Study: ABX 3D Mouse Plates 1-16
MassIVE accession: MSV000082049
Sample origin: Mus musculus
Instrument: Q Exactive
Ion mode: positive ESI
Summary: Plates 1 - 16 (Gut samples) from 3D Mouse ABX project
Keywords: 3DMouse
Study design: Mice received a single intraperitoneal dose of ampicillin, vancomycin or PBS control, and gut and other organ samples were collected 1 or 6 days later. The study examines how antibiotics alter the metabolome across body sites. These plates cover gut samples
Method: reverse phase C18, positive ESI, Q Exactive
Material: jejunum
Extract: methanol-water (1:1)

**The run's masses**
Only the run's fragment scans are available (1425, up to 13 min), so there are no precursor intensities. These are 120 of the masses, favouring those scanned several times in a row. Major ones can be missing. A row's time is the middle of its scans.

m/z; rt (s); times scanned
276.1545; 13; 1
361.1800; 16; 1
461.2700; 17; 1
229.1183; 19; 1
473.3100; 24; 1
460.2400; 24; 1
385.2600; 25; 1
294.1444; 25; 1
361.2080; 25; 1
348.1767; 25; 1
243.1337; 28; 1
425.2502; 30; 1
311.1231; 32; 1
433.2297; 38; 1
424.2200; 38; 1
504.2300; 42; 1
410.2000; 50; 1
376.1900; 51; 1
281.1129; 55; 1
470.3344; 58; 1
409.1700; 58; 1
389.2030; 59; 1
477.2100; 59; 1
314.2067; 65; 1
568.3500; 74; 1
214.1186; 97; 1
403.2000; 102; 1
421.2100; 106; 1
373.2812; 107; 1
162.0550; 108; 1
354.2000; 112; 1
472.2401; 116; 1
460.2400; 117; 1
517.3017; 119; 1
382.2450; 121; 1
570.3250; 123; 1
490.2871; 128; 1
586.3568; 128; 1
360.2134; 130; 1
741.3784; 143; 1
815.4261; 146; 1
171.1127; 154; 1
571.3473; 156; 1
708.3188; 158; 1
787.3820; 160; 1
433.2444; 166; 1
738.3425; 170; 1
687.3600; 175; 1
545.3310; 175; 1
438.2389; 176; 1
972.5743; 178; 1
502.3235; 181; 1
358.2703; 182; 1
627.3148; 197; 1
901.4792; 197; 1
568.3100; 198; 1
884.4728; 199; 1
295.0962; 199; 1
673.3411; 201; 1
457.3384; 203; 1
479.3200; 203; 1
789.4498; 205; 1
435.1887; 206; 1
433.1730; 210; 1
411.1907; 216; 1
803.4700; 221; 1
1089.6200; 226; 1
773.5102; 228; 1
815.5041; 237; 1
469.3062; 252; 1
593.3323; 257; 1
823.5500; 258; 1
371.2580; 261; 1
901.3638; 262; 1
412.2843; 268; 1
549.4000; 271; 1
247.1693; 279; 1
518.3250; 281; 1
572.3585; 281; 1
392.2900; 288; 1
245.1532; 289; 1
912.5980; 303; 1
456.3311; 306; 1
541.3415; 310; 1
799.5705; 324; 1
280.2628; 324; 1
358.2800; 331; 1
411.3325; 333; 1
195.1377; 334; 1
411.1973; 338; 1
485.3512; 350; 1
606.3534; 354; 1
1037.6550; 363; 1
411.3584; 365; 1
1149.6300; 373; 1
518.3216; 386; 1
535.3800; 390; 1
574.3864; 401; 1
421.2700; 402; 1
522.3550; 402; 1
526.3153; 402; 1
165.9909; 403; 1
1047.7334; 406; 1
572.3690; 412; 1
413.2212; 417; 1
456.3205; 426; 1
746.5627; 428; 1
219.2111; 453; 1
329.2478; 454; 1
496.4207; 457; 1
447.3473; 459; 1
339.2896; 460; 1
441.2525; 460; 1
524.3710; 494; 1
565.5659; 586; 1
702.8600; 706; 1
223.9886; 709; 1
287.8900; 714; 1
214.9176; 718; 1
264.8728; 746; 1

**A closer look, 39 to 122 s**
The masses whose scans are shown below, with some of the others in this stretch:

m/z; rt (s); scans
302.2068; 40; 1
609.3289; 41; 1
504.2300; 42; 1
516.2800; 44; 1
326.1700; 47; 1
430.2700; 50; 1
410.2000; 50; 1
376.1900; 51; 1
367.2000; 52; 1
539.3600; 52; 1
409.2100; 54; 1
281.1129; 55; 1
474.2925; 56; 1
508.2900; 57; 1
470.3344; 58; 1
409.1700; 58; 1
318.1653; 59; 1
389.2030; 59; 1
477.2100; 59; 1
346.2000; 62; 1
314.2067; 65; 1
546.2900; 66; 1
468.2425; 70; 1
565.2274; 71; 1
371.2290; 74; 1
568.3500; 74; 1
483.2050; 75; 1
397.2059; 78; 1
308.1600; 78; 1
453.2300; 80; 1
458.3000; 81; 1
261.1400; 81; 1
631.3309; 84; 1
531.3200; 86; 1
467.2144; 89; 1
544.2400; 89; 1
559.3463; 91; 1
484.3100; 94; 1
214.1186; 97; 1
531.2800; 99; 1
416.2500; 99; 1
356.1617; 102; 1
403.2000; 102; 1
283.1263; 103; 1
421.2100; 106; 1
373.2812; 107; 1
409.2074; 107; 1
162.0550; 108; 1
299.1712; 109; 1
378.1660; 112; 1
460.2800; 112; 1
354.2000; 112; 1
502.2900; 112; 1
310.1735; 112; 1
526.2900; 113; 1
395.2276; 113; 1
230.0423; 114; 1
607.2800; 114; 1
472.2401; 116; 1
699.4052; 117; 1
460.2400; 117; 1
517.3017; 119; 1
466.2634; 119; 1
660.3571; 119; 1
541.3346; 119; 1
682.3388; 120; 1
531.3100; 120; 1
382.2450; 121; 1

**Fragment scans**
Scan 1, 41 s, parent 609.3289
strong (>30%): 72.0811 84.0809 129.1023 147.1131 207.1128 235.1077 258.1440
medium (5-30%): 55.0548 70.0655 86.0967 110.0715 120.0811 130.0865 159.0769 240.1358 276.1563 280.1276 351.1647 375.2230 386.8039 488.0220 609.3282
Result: By mass alone: 159.0769 C6H11N2O3+, 147.1131 C6H15N2O2+, 130.0865 C6H12NO2+, 120.0811 C8H10N+, 110.0715 C5H8N3+, 86.0967 C5H12N+, 84.0809 C5H10N+, 72.0811 C4H10N+, 70.0655 C4H8N+, 55.0548 C4H7+. Possible markers: 120.0811 (phenylalanine immonium), 110.0715 (histidine immonium), 86.0967 (leucine or isoleucine immonium). No formula scored well. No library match.

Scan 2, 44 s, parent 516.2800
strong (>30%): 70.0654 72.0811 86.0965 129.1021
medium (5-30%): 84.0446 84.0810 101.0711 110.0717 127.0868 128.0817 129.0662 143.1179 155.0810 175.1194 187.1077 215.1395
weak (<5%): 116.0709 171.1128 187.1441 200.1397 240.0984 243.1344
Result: By mass alone: 143.1179 C7H15N2O+, 129.0662 C5H9N2O2+, 128.0817 C5H10N3O+, 127.0868 C6H11N2O+, 101.0711 C4H9N2O+, 86.0965 C5H12N+, 84.0810 C5H10N+, 84.0446 C4H6NO+, 72.0811 C4H10N+, 70.0654 C4H8N+. Possible markers: 86.0965 (leucine or isoleucine immonium), 84.0810 (lysine or pipecolate immonium), 84.0446 (glutamate or glutamine fragment). No formula scored well. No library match.

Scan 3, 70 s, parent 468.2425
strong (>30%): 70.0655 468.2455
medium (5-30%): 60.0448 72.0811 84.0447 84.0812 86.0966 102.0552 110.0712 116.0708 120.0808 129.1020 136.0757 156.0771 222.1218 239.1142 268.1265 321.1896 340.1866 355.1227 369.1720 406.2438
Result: Ion C19H35N5NaO7+, likely [M+Na]+ of C19H35N5O7; structure open. This ion alone may not settle the call. Estimated probability 0.90.
Fragment ions:
  60.0448 C2H6NO+
  70.0655 C4H8N+
  72.0811 C4H10N+
  84.0447 C4H6NO+
  84.0812 C5H10N+
  86.0966 C5H12N+
  102.0552 C4H8NO2+
  110.0712 C5H8N3+
  116.0708 C5H10NO2+
  120.0808 C8H10N+
  136.0757 C8H10NO+
  156.0771 C6H10N3O2+
  222.1218 C9H17N3NaO2+
  239.1142 C10H15N4O3+
  268.1265 C10H19N3NaO4+
  340.1866 C16H26N3O5+
  355.1227 C12H20N4NaO7+
  406.2438 C18H33N5NaO4+ (CH2O3 lost)
  468.2455 C19H35N5NaO7+ (precursor)

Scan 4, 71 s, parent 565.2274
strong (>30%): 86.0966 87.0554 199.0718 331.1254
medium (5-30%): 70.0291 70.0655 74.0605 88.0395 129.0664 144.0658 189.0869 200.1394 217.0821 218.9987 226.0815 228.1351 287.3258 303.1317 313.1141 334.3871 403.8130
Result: Ion C21H37N6O10S+, likely [M+H]+ of C21H36N6O10S; structure open. Estimated probability 0.95.
Fragment ions:
  70.0291 C3H4NO+
  70.0655 C4H8N+
  74.0605 C3H8NO+
  86.0966 C5H12N+
  87.0554 C3H7N2O+
  88.0395 C3H6NO2+
  129.0664 C5H9N2O2+
  144.0658 C6H10NO3+
  189.0869 C7H13N2O4+
  200.1394 C9H18N3O2+
  217.0821 C8H13N2O5+
  228.1351 C10H18N3O3+
  331.1254 C12H19N4O7+

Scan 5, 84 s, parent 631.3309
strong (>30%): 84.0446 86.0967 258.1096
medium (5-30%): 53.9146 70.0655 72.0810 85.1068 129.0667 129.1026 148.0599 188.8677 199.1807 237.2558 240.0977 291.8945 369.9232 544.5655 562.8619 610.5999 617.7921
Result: By mass alone: 86.0967 C5H12N+, 84.0446 C4H6NO+, 72.0810 C4H10N+, 70.0655 C4H8N+. Possible markers: 86.0967 (leucine or isoleucine immonium), 84.0446 (glutamate or glutamine fragment). No formula scored well. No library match.

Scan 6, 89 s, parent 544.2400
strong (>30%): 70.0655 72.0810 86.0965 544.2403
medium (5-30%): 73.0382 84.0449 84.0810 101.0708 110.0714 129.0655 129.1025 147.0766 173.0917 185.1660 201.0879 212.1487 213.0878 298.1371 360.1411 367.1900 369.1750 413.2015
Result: Ion C21H39N5NaO8S+, likely [M+Na]+ of C21H39N5O8S; structure open. This ion alone may not settle the call. Estimated probability 0.82.
Fragment ions:
  70.0655 C4H8N+
  72.0810 C4H10N+
  84.0449 C4H6NO+
  84.0810 C5H10N+
  86.0965 C5H12N+
  101.0708 C4H9N2O+
  110.0714 C5H8N3+
  129.0655 C5H9N2O2+
  147.0766 C5H11N2O3+
  173.0917 C7H13N2O3+
  212.1487 C7H19N5NaO+
  413.2015 C16H30N4NaO7+
  544.2403 C21H39N5NaO8S+ (precursor)

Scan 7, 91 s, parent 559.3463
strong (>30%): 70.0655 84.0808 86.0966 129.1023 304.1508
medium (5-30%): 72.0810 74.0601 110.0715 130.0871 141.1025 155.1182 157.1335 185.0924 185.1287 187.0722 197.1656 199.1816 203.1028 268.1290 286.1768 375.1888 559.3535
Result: Ion formula probably C25H47N6O8+. Estimated probability 0.58.
Fragment ions:
  70.0655 C4H8N+
  72.0810 C4H10N+
  74.0601 C3H8NO+
  84.0808 C5H10N+
  86.0966 C5H12N+
  110.0715 C5H8N3+
  130.0871 C6H12NO2+
  141.1025 C7H13N2O+
  155.1182 C8H15N2O+
  157.1335 C8H17N2O+
  185.0924 C8H13N2O3+
  185.1287 C9H17N2O2+
  197.1656 C11H21N2O+
  203.1028 C8H15N2O4+
  268.1290 C12H18N3O4+
  286.1768 C13H24N3O4+
  304.1508 C12H22N3O6+

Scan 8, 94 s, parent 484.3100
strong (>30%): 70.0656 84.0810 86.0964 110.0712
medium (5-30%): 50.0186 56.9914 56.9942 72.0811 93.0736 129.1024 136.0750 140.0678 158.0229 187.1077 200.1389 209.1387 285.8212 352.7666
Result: By mass alone: 110.0712 C5H8N3+, 86.0964 C5H12N+, 84.0810 C5H10N+, 72.0811 C4H10N+, 70.0656 C4H8N+. Possible markers: 110.0712 (histidine immonium), 86.0964 (leucine or isoleucine immonium), 84.0810 (lysine or pipecolate immonium). No formula scored well. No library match.

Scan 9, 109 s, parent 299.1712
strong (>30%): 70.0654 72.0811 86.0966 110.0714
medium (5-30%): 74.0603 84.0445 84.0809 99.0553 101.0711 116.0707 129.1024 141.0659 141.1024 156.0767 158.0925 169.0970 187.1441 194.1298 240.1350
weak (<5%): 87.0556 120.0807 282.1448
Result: C13H23N4O4+ fits the precursor's mass; [M+H]+ of C13H22N4O4. Structure not assigned.
Fragment ions:
  70.0654 C4H8N+
  72.0811 C4H10N+
  74.0603 C3H8NO+
  84.0445 C4H6NO+
  84.0809 C5H10N+
  86.0966 C5H12N+
  87.0556 C3H7N2O+
  99.0553 C4H7N2O+
  101.0711 C4H9N2O+
  110.0714 C5H8N3+
  116.0707 C5H10NO2+
  120.0807 C8H10N+
  141.0659 C6H9N2O2+
  141.1024 C7H13N2O+
  156.0767 C6H10N3O2+
  158.0925 C6H12N3O2+
  169.0970 C8H13N2O2+
  187.1441 C9H19N2O2+
  240.1350 C11H18N3O3+ (C2H5NO lost)
  282.1448 C13H20N3O4+ (NH3 lost)

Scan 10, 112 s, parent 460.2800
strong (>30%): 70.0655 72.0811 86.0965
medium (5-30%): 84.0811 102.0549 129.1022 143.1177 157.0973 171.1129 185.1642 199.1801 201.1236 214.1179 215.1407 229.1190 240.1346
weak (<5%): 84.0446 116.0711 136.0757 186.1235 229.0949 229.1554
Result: Candidate ion formulas, none certain: C25H38N3O5+, score 0.56. If right, neutral C25H37N3O5, [M+H]+. Under C25H38N3O5+: peaks explained: 240.1346 C11H18N3O3+, 229.1554 C11H21N2O3+, 229.1190 C10H17N2O4+, 214.1179 C9H16N3O3+, 201.1236 C9H17N2O3+, 199.1801 C11H23N2O+, 186.1235 C8H16N3O2+, 185.1642 C10H21N2O+, 171.1129 C8H15N2O2+, 157.0973 C7H13N2O2+, 143.1177 C7H15N2O+, 136.0757 C8H10NO+, 116.0711 C5H10NO2+, 102.0549 C4H8NO2+, 86.0965 C5H12N+, 84.0811 C5H10N+, 84.0446 C4H6NO+, 72.0811 C4H10N+, 70.0655 C4H8N+. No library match.

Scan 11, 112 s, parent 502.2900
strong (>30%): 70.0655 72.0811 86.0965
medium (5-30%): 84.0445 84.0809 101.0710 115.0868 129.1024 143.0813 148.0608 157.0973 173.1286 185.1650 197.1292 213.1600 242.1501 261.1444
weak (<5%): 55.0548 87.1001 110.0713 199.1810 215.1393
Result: By mass alone: 173.1286 C8H17N2O2+, 157.0973 C7H13N2O2+, 148.0608 C5H10NO4+, 143.0813 C6H11N2O2+, 115.0868 C5H11N2O+, 101.0710 C4H9N2O+, 86.0965 C5H12N+, 84.0809 C5H10N+, 84.0445 C4H6NO+, 72.0811 C4H10N+, 70.0655 C4H8N+. Possible markers: 86.0965 (leucine or isoleucine immonium), 84.0809 (lysine or pipecolate immonium), 70.0655 (proline immonium). Candidate ion formulas, none certain: C27H40N3O6+, score 0.11. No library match.

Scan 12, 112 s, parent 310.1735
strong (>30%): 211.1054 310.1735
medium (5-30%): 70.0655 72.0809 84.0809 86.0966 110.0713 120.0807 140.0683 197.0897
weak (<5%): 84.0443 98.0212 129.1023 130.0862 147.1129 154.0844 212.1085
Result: Ion C13H25N3NaO4+, likely [M+Na]+ of C13H25N3O4; structure open. Estimated probability 0.90.
Ranked candidates for C13H25N3O4 [M+Na]+:
  Gly-Ile-Val, CCC(C)C(NC(=O)CN)C(=O)NC(C(=O)O)C(C)C, p=0.13
  Gly-Leu-Val, CC(C)CC(NC(=O)CN)C(=O)NC(C(=O)O)C(C)C, p=0.04
  Ile-Gly-Val, CCC(C)C(N)C(=O)NCC(=O)NC(C(=O)O)C(C)C, p=0.03
  not listed, p=0.80
Fragment ions:
  70.0655 C4H8N+
  72.0809 C4H10N+
  84.0809 C5H10N+
  86.0966 C5H12N+
  98.0212 C2H5NNaO2+
  110.0713 C5H8N3+
  120.0807 C8H10N+
  140.0683 C5H11NNaO2+
  197.0897 C7H14N2NaO3+
  211.1054 C8H16N2NaO3+ (C5H9NO lost)
  310.1735 C13H25N3NaO4+ (precursor)

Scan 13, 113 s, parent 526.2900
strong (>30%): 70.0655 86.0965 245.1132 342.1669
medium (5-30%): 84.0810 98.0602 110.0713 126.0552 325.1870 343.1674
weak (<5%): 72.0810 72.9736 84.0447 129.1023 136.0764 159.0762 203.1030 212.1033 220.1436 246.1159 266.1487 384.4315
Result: By mass alone: 126.0552 C6H8NO2+, 110.0713 C5H8N3+, 98.0602 C5H8NO+, 86.0965 C5H12N+, 84.0810 C5H10N+, 70.0655 C4H8N+. Possible markers: 86.0965 (leucine or isoleucine immonium), 70.0655 (proline immonium). No formula scored well. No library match.

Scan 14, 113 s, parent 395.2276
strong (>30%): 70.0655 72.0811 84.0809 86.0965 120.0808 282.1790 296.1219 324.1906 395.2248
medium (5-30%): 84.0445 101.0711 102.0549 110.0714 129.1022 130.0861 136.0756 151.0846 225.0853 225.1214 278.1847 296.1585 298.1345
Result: Ion C17H32N4NaO5+, likely [M+Na]+ of C17H32N4O5; structure open. This ion alone may not settle the call. Estimated probability 0.70.
Fragment ions:
  70.0655 C4H8N+
  72.0811 C4H10N+
  84.0445 C4H6NO+
  84.0809 C5H10N+
  86.0965 C5H12N+
  101.0711 C4H9N2O+
  102.0549 C4H8NO2+
  110.0714 C5H8N3+
  120.0808 C8H10N+
  130.0861 C6H12NO2+
  136.0756 C8H10NO+
  151.0846 C6H12N2NaO+
  225.0853 C8H14N2NaO4+
  225.1214 C9H18N2NaO3+
  278.1847 C13H25N3NaO2+
  282.1790 C12H25N3NaO3+
  296.1219 C11H19N3NaO5+ (C6H13N lost)
  296.1585 C12H23N3NaO4+ (C5H9NO lost)
  395.2248 C17H32N4NaO5+ (precursor)

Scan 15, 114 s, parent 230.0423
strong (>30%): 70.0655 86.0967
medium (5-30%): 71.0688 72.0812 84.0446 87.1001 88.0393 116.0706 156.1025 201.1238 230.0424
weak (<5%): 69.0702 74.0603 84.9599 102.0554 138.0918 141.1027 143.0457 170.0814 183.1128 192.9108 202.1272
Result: Ion formula probably C10H9NNaO4+. This ion alone may not settle the call.

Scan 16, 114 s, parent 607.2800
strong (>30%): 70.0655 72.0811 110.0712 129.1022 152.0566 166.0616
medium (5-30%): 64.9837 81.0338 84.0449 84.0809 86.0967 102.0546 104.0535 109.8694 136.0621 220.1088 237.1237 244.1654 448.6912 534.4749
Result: By mass alone: 136.0621 C5H6N5+, 110.0712 C5H8N3+, 102.0546 C4H8NO2+, 86.0967 C5H12N+, 84.0809 C5H10N+, 84.0449 C4H6NO+, 81.0338 C5H5O+, 72.0811 C4H10N+, 70.0655 C4H8N+. Possible markers: 136.0621 (protonated adenine), 110.0712 (histidine immonium), 86.0967 (leucine or isoleucine immonium). No formula scored well. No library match.

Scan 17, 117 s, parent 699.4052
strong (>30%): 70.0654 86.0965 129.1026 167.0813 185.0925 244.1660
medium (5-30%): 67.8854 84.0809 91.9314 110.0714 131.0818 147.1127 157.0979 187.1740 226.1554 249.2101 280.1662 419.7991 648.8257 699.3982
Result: Ion formula probably C31H55N8O10+. Estimated probability 0.72.
Fragment ions:
  70.0654 C4H8N+
  84.0809 C5H10N+
  86.0965 C5H12N+
  110.0714 C5H8N3+
  131.0818 C5H11N2O2+
  147.1127 C6H15N2O2+
  157.0979 C7H13N2O2+
  167.0813 C8H11N2O2+
  185.0925 C8H13N2O3+
  226.1554 C11H20N3O2+
  244.1660 C11H22N3O3+
  280.1662 C14H22N3O3+
  699.3982 C31H55N8O10+ (precursor)

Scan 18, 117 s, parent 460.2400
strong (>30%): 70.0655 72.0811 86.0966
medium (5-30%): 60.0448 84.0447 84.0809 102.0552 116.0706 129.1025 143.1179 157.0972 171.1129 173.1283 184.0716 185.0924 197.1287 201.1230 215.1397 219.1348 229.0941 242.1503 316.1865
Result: Ion C19H34N5O8+, likely [M+H]+ of C19H33N5O8; structure open. This scan alone may not settle the call. Estimated probability 0.76.
Fragment ions:
  60.0448 C2H6NO+
  70.0655 C4H8N+
  72.0811 C4H10N+
  84.0447 C4H6NO+
  84.0809 C5H10N+
  86.0966 C5H12N+
  102.0552 C4H8NO2+
  116.0706 C5H10NO2+
  143.1179 C7H15N2O+
  157.0972 C7H13N2O2+
  171.1129 C8H15N2O2+
  173.1283 C8H17N2O2+
  184.0716 C7H10N3O3+
  185.0924 C8H13N2O3+
  197.1287 C10H17N2O2+
  201.1230 C9H17N2O3+
  215.1397 C10H19N2O3+
  219.1348 C9H19N2O4+
  242.1503 C11H20N3O3+
  316.1865 C14H26N3O5+

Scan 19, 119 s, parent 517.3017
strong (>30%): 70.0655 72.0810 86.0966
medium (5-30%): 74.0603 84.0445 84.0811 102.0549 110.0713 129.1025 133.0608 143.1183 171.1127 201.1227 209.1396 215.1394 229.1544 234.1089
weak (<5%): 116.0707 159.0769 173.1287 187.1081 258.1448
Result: By mass alone: 171.1127 C8H15N2O2+, 143.1183 C7H15N2O+, 110.0713 C5H8N3+, 102.0549 C4H8NO2+, 86.0966 C5H12N+, 84.0811 C5H10N+, 84.0445 C4H6NO+, 74.0603 C3H8NO+, 72.0810 C4H10N+, 70.0655 C4H8N+. Possible markers: 110.0713 (histidine immonium), 86.0966 (leucine or isoleucine immonium), 70.0655 (proline immonium). Candidate ion formulas, none certain: C27H41N4O6+, score 0.30. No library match.

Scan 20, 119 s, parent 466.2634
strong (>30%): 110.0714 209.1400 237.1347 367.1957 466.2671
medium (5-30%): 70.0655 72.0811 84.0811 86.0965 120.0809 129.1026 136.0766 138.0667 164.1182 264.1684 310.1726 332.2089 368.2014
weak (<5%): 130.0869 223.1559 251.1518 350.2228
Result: By mass alone: 164.1182 C9H14N3+, 120.0809 C8H10N+, 110.0714 C5H8N3+, 86.0965 C5H12N+, 84.0811 C5H10N+, 72.0811 C4H10N+, 70.0655 C4H8N+. Possible markers: 110.0714 (histidine immonium), 86.0965 (leucine or isoleucine immonium), 70.0655 (proline immonium). No formula scored well. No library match.

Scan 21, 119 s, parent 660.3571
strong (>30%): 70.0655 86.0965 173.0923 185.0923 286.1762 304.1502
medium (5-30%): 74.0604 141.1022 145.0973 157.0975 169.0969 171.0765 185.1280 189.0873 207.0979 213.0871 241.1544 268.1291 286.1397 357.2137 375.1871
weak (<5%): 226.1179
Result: Ion formula probably C28H50N7O11+. Estimated probability 0.53.
Fragment ions:
  70.0655 C4H8N+
  74.0604 C3H8NO+
  86.0965 C5H12N+
  141.1022 C7H13N2O+
  145.0973 C6H13N2O2+
  157.0975 C7H13N2O2+
  169.0969 C8H13N2O2+
  171.0765 C7H11N2O3+
  173.0923 C7H13N2O3+
  185.0923 C8H13N2O3+
  185.1280 C9H17N2O2+
  189.0873 C7H13N2O4+
  207.0979 C7H15N2O5+
  213.0871 C9H13N2O4+
  241.1544 C12H21N2O3+
  268.1291 C12H18N3O4+
  286.1397 C12H20N3O5+
  286.1762 C13H24N3O4+
  304.1502 C12H22N3O6+
  357.2137 C16H29N4O5+

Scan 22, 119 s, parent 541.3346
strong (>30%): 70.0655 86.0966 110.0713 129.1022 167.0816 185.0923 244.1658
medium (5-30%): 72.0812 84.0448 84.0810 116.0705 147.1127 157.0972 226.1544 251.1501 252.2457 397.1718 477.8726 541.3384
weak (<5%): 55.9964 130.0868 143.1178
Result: Ion C25H45N6O7+, likely [M+H]+ of C25H44N6O7; structure open. Estimated probability 0.82.
Fragment ions:
  70.0655 C4H8N+
  72.0812 C4H10N+
  84.0448 C4H6NO+
  84.0810 C5H10N+
  86.0966 C5H12N+
  110.0713 C5H8N3+
  116.0705 C5H10NO2+
  130.0868 C6H12NO2+
  143.1178 C7H15N2O+
  147.1127 C6H15N2O2+
  157.0972 C7H13N2O2+
  167.0816 C8H11N2O2+
  185.0923 C8H13N2O3+
  226.1544 C11H20N3O2+
  244.1658 C11H22N3O3+
  251.1501 C12H19N4O2+
  397.1718 C17H25N4O7+
  541.3384 C25H45N6O7+ (precursor)

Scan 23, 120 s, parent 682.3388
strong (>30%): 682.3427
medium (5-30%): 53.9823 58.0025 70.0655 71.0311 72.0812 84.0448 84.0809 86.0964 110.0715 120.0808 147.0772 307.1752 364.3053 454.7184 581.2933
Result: By mass alone: 120.0808 C8H10N+, 110.0715 C5H8N3+, 86.0964 C5H12N+, 84.0809 C5H10N+, 84.0448 C4H6NO+, 72.0812 C4H10N+, 70.0655 C4H8N+. Possible markers: 120.0808 (phenylalanine immonium), 110.0715 (histidine immonium), 86.0964 (leucine or isoleucine immonium). No formula scored well. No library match.

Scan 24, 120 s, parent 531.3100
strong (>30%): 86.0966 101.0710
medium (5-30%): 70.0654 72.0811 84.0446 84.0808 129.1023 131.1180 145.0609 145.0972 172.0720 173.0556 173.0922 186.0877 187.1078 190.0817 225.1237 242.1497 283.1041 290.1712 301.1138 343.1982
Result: By mass alone: 173.0922 C7H13N2O3+, 173.0556 C6H9N2O4+, 172.0720 C6H10N3O3+, 145.0972 C6H13N2O2+, 145.0609 C5H9N2O3+, 131.1180 C6H15N2O+, 101.0710 C4H9N2O+, 86.0966 C5H12N+, 84.0808 C5H10N+, 84.0446 C4H6NO+, 72.0811 C4H10N+, 70.0654 C4H8N+. Possible markers: 86.0966 (leucine or isoleucine immonium), 84.0446 (glutamate or glutamine fragment), 70.0654 (proline immonium). No formula scored well. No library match.

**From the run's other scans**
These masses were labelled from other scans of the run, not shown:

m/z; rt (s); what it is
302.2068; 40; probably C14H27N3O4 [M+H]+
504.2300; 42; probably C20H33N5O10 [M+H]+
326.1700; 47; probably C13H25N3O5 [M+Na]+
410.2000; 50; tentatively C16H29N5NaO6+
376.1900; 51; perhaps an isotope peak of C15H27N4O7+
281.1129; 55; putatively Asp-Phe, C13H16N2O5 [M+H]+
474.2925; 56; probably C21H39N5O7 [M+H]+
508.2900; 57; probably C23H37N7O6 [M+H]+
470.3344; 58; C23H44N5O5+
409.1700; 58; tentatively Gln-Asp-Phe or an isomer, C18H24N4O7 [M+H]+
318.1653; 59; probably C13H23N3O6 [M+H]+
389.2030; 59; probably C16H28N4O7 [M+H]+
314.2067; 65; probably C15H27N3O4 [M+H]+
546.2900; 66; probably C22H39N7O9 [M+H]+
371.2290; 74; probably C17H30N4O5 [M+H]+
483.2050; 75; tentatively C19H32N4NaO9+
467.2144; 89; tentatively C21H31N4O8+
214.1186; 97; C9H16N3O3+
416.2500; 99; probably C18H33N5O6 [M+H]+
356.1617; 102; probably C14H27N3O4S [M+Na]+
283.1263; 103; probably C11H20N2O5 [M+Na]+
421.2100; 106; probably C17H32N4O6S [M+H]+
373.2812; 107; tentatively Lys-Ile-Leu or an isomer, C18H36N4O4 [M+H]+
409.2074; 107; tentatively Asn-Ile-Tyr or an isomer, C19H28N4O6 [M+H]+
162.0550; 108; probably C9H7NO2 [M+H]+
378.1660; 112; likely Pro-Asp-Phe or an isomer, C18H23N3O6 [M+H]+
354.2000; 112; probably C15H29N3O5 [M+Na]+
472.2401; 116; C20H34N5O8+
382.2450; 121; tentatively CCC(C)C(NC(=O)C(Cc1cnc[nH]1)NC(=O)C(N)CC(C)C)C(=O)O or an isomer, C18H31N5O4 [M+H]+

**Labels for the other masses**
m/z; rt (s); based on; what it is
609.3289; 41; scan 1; unassigned
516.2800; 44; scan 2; unassigned
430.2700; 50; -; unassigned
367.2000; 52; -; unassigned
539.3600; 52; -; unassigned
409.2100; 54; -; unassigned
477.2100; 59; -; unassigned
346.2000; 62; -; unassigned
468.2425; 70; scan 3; probably C19H35N5O7 [M+Na]+
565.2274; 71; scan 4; probably C21H36N6O10S [M+H]+
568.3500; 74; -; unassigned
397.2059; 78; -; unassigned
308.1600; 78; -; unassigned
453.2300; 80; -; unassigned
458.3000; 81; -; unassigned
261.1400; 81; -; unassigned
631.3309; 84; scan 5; unassigned
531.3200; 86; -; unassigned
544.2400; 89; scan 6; probably C21H39N5O8S [M+Na]+
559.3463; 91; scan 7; tentatively C25H47N6O8+
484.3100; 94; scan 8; unassigned
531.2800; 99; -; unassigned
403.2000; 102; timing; probably [M+H-H2O]+ of the molecule that gives 421.2100 (C17H32N4O6S)
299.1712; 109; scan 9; probably C13H22N4O4 [M+H]+
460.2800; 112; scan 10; unassigned
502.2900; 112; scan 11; unassigned
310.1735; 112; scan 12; probably C13H25N3O4 [M+Na]+
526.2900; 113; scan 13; unassigned
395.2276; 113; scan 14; probably C17H32N4O5 [M+Na]+
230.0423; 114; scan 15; tentatively C10H9NNaO4+
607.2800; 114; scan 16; unassigned
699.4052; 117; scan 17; tentatively C31H55N8O10+
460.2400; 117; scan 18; probably C19H33N5O8 [M+H]+
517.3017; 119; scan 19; unassigned
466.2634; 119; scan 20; unassigned
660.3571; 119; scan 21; tentatively C28H50N7O11+
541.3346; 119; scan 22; probably C25H44N6O7 [M+H]+
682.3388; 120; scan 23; unassigned
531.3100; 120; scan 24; unassigned

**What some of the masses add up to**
- At 106 s, 2 masses probably come from one molecule, C17H32N4O6S: 421.2100 [M+H]+ and 403.2000 [M+H-H2O]+.